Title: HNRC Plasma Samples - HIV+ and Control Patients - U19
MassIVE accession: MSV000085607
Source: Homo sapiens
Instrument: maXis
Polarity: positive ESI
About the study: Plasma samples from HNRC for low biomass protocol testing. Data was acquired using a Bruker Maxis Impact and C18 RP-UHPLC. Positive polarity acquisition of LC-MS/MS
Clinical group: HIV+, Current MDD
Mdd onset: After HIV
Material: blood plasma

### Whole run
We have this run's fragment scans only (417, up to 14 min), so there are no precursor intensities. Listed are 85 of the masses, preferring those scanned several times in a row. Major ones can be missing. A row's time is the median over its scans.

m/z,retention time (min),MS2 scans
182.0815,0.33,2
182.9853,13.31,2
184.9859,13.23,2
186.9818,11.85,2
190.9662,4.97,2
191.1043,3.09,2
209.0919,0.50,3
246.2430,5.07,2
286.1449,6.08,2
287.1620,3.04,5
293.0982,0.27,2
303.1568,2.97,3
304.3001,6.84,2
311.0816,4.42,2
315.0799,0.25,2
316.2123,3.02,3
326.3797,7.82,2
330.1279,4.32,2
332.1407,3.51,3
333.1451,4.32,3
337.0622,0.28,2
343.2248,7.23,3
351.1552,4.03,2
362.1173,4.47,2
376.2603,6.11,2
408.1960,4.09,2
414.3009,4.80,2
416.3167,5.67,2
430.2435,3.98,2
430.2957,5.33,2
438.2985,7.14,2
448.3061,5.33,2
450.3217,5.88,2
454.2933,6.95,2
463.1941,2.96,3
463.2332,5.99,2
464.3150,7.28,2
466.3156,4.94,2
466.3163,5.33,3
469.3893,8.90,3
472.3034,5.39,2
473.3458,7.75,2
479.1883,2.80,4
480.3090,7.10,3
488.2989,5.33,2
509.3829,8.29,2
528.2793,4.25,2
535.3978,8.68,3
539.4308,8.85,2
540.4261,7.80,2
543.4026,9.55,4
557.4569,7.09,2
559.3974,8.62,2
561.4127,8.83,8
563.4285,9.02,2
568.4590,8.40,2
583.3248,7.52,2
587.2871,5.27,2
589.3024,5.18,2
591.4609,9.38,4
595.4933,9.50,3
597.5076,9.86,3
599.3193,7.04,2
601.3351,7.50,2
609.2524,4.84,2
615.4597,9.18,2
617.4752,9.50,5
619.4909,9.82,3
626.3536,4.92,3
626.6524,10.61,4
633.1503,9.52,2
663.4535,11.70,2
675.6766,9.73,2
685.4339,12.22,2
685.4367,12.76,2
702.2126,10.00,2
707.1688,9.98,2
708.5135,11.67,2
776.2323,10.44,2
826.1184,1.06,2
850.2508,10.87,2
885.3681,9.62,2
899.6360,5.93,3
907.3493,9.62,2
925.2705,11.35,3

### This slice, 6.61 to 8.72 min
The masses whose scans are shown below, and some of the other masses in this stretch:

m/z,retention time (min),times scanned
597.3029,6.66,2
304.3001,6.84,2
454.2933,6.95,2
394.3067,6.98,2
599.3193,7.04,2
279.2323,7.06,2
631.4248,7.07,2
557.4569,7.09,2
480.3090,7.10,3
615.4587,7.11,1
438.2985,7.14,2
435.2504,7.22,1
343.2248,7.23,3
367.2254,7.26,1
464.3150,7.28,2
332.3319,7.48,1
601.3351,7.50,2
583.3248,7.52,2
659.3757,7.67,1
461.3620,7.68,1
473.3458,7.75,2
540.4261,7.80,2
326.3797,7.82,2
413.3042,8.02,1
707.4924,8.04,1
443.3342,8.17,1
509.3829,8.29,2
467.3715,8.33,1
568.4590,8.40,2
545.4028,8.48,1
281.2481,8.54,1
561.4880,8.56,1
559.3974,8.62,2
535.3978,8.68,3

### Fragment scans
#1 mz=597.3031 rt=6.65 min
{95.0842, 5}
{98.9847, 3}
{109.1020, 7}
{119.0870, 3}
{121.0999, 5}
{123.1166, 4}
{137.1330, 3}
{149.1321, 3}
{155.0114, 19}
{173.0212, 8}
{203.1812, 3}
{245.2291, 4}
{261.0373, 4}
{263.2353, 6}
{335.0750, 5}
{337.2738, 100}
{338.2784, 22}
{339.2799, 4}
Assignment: A weak lead: LPI 18:2, C27H49O12P, [M+H]+. Estimated probability 0.66.
Fragment ions:
  337.2738 C21H37O3+
  335.0750 C9H20O11P+
  261.0373 C6H14O9P+
  173.0212 C3H10O6P+
  155.0114 C3H8O5P+
  109.1020 C8H13+

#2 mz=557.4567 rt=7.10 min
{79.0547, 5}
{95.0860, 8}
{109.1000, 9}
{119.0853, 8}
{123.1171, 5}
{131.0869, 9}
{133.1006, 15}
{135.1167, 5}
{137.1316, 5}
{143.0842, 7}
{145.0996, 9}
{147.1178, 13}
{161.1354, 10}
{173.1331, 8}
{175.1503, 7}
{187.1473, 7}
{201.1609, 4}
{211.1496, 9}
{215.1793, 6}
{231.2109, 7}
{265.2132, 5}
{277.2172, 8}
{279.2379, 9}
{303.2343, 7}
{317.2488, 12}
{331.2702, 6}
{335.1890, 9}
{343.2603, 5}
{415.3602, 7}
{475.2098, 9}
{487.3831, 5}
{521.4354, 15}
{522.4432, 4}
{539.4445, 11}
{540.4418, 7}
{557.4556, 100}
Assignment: Ion formula C36H61O4+; adduct and structure open.

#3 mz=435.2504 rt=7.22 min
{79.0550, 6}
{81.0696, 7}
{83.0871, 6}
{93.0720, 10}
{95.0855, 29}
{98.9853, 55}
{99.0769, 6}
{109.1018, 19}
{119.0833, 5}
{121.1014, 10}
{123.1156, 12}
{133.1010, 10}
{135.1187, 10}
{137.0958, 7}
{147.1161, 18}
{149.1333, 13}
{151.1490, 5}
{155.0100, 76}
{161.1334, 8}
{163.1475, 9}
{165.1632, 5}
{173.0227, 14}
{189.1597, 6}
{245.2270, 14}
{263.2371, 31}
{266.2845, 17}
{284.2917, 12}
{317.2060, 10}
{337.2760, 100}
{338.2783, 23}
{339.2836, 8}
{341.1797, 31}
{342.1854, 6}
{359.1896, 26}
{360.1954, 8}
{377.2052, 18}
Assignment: Ion formula C21H40O7P+; adduct and structure open. This scan alone may not settle the call.

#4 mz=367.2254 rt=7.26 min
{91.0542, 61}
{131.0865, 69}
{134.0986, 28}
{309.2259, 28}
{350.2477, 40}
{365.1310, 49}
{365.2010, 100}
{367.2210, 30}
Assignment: Tentative composition C22H32NaO3+. This scan alone may not settle the call. Some main peaks are unassigned, so the spectrum may be mixed.

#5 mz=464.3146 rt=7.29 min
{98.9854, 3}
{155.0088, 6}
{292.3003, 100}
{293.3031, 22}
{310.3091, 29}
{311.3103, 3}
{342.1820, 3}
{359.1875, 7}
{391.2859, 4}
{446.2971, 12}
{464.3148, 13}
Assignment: Ion C23H47NO6P+, likely [M+H]+ of C23H46NO6P; structure open. Estimated probability 0.92. Class: Glycerophospholipids. This scan alone may not settle the call.
Fragment ions:
  464.3148 C23H47NO6P+ (precursor)
  292.3003 C20H38N+ (C3H9O6P lost)
Ranked candidates for C23H46NO6P [M+H]+:
  CCCCCC=CCC=CCCCCCCCCNCCOP(=O)(O)OCC(O)CO (in silico), p=12%
  none of these, p=88%

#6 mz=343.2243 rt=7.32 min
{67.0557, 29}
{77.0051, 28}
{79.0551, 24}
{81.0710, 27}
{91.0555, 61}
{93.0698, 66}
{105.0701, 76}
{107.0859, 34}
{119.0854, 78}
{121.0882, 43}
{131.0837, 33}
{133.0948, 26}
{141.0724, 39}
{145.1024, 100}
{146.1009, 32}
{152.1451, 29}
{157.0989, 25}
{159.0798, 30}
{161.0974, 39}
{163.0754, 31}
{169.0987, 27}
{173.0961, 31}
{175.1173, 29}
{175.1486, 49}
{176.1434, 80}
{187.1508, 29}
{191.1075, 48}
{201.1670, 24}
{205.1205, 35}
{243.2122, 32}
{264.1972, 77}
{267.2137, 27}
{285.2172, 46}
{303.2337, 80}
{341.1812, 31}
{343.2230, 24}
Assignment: By mass alone: 119.0854 C9H11+, 107.0859 C8H11+, 105.0701 C8H9+, 93.0698 C7H9+.

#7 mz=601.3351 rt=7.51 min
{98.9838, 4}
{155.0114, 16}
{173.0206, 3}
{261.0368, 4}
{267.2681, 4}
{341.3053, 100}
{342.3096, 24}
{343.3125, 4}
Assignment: Probably LPI 18:0, C27H53O12P, as [M+H]+. Estimated probability 0.78.
Fragment ions:
  341.3053 C21H41O3+
  261.0368 C6H14O9P+
  155.0114 C3H8O5P+

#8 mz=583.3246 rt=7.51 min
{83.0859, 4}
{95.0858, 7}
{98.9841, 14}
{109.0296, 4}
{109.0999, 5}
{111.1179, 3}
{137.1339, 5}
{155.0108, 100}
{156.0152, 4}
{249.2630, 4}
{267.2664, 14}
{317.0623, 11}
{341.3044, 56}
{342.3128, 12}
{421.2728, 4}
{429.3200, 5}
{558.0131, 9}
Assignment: Probably LPI 18:0, C27H53O12P, as [M+H-H2O]+. Estimated probability 0.78.
Fragment ions:
  341.3044 C21H41O3+
  155.0108 C3H8O5P+
  98.9841 H4O4P+
  95.0858 C7H11+

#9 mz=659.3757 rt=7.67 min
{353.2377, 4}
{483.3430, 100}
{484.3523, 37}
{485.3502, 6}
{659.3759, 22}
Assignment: Tentative composition C35H56NaO10+. This scan alone may not settle the call.

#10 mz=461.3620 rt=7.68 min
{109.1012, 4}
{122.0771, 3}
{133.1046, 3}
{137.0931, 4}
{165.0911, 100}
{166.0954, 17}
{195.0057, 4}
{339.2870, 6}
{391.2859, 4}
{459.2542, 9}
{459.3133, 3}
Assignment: Tentative formulas, best first: C29H49O4+, score 0.62. The first would be C29H48O4 as [M+H]+. Under C29H49O4+: assigned product ions: 391.2859 C24H39O4+, 165.0911 C10H13O2+.

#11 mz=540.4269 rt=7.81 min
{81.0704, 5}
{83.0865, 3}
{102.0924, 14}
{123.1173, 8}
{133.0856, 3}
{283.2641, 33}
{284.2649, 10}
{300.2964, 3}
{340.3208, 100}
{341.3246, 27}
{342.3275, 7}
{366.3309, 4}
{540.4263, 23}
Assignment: Ion C31H58NO6+, likely [M+H]+ of C31H57NO6; structure open. Estimated probability 0.81. Class: Fatty Acyls.
Fragment ions:
  540.4263 C31H58NO6+ (precursor)
  340.3208 C21H42NO2+
  283.2641 C18H35O2+
  123.1173 C9H15+
  102.0924 C5H12NO+
  81.0704 C6H9+
Ranked candidates for C31H57NO6 [M+H]+:
  CCCCCCCCCCCCCCCC(=O)OCCN1C(C)(C)CC(OC(=O)CCC(=O)O)CC1(C)C (in silico), p=23%
  none of these, p=77%

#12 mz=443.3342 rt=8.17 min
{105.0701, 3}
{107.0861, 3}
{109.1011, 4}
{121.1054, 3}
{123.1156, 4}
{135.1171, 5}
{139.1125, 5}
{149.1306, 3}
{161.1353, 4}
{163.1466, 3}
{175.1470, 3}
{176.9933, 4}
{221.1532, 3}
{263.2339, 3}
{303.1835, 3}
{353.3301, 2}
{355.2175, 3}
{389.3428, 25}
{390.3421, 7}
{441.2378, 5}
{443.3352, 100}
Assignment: By mass alone: 139.1125 C9H15O+, 135.1171 C10H15+, 109.1011 C8H13+, 107.0861 C8H11+, 105.0701 C8H9+.

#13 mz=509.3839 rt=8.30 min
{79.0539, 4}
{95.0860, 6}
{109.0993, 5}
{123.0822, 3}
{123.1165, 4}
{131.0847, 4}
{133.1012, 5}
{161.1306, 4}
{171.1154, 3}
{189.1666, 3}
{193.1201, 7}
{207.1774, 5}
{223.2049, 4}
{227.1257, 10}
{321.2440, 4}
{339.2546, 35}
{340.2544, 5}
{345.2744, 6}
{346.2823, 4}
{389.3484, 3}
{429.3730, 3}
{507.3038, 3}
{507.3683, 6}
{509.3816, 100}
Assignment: By mass alone: 133.1012 C10H13+, 123.1165 C9H15+, 95.0860 C7H11+, 79.0539 C6H7+.

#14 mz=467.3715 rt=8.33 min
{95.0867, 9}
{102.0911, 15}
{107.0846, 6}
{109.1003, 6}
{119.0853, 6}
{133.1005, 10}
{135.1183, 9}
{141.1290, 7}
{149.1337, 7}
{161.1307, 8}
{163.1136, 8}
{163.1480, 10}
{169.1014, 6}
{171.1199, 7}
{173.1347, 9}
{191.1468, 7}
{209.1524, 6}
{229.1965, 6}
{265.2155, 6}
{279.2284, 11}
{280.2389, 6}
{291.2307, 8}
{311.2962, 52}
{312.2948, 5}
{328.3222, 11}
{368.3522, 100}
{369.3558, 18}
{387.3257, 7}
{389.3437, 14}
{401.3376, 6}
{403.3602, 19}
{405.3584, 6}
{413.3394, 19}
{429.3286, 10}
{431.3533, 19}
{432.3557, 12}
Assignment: Mass differences fit 3 H2O to 413.3394. By mass alone: 169.1014 C13H13+, 163.1480 C12H19+, 119.0853 C9H11+.

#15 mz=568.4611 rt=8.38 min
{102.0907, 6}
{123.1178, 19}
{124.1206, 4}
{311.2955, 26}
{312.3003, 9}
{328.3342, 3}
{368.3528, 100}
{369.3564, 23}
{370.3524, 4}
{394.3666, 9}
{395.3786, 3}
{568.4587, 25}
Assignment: Ion C33H62NO6+, likely [M+H]+ of C33H61NO6; structure open. Estimated probability 0.88.
Fragment ions:
  568.4587 C33H62NO6+ (precursor)
  368.3528 C23H46NO2+
  311.2955 C20H39O2+
  123.1178 C9H15+
  102.0907 C5H12NO+
Ranked candidates for C33H61NO6 [M+H]+:
  CCCCCCCCCCCCCCCCCC(=O)OCCN1C(C)(C)CC(OC(=O)CCC(=O)O)CC1(C)C (in silico), p=22%
  none of these, p=78%

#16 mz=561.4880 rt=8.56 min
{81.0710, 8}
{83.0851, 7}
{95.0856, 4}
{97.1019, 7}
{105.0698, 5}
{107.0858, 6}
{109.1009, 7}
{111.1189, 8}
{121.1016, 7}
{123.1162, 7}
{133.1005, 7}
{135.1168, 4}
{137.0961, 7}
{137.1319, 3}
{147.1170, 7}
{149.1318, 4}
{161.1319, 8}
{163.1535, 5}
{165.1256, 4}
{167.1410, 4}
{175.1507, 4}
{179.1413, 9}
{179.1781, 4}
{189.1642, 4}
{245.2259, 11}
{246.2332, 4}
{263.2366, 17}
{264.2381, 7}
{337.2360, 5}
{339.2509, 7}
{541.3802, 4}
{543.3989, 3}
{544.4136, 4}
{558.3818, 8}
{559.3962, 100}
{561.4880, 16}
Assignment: Tentative composition C36H65O4+. This scan alone may not settle the call.

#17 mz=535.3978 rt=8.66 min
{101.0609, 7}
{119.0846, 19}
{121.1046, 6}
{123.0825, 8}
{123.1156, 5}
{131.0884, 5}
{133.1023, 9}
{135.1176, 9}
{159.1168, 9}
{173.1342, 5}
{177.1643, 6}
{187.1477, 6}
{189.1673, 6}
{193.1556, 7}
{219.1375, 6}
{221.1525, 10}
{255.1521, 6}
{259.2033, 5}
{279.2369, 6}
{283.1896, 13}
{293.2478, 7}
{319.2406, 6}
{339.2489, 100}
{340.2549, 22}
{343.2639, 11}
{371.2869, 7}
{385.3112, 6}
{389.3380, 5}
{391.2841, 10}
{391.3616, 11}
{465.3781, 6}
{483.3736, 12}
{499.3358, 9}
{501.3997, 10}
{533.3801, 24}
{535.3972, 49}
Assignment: By mass alone: 159.1168 C12H15+, 135.1176 C10H15+.

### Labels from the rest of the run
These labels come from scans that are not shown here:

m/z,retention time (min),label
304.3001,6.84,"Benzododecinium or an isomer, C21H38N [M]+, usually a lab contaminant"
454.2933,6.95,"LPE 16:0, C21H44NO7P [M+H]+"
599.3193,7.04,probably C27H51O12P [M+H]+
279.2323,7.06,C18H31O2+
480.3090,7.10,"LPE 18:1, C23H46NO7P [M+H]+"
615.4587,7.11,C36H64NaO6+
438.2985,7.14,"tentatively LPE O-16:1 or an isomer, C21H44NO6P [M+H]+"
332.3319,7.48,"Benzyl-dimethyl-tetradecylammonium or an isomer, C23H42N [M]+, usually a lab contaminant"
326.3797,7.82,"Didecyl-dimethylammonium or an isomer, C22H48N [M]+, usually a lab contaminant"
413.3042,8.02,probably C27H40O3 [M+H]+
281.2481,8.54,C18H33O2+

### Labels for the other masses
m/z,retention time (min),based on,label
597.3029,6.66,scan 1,"tentatively LPI 18:2, C27H49O12P [M+H]+"
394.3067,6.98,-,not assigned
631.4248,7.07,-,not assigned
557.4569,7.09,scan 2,probably C36H61O4+
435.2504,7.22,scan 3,probably C21H40O7P+
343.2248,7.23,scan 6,not assigned
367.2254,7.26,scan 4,tentatively C22H32NaO3+ (the spectrum may be mixed)
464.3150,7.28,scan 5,probably C23H46NO6P [M+H]+
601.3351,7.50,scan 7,"likely LPI 18:0, C27H53O12P [M+H]+"
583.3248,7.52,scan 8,"likely LPI 18:0, C27H53O12P [M+H-H2O]+"
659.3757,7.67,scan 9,tentatively C35H56NaO10+
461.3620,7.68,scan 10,not assigned
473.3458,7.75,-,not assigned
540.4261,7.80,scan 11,probably C31H57NO6 [M+H]+
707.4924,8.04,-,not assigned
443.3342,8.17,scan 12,not assigned
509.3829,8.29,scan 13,not assigned
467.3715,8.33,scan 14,not assigned
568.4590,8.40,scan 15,probably C33H61NO6 [M+H]+
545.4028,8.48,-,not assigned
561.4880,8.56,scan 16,tentatively C36H65O4+
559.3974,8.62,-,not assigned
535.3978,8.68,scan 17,not assigned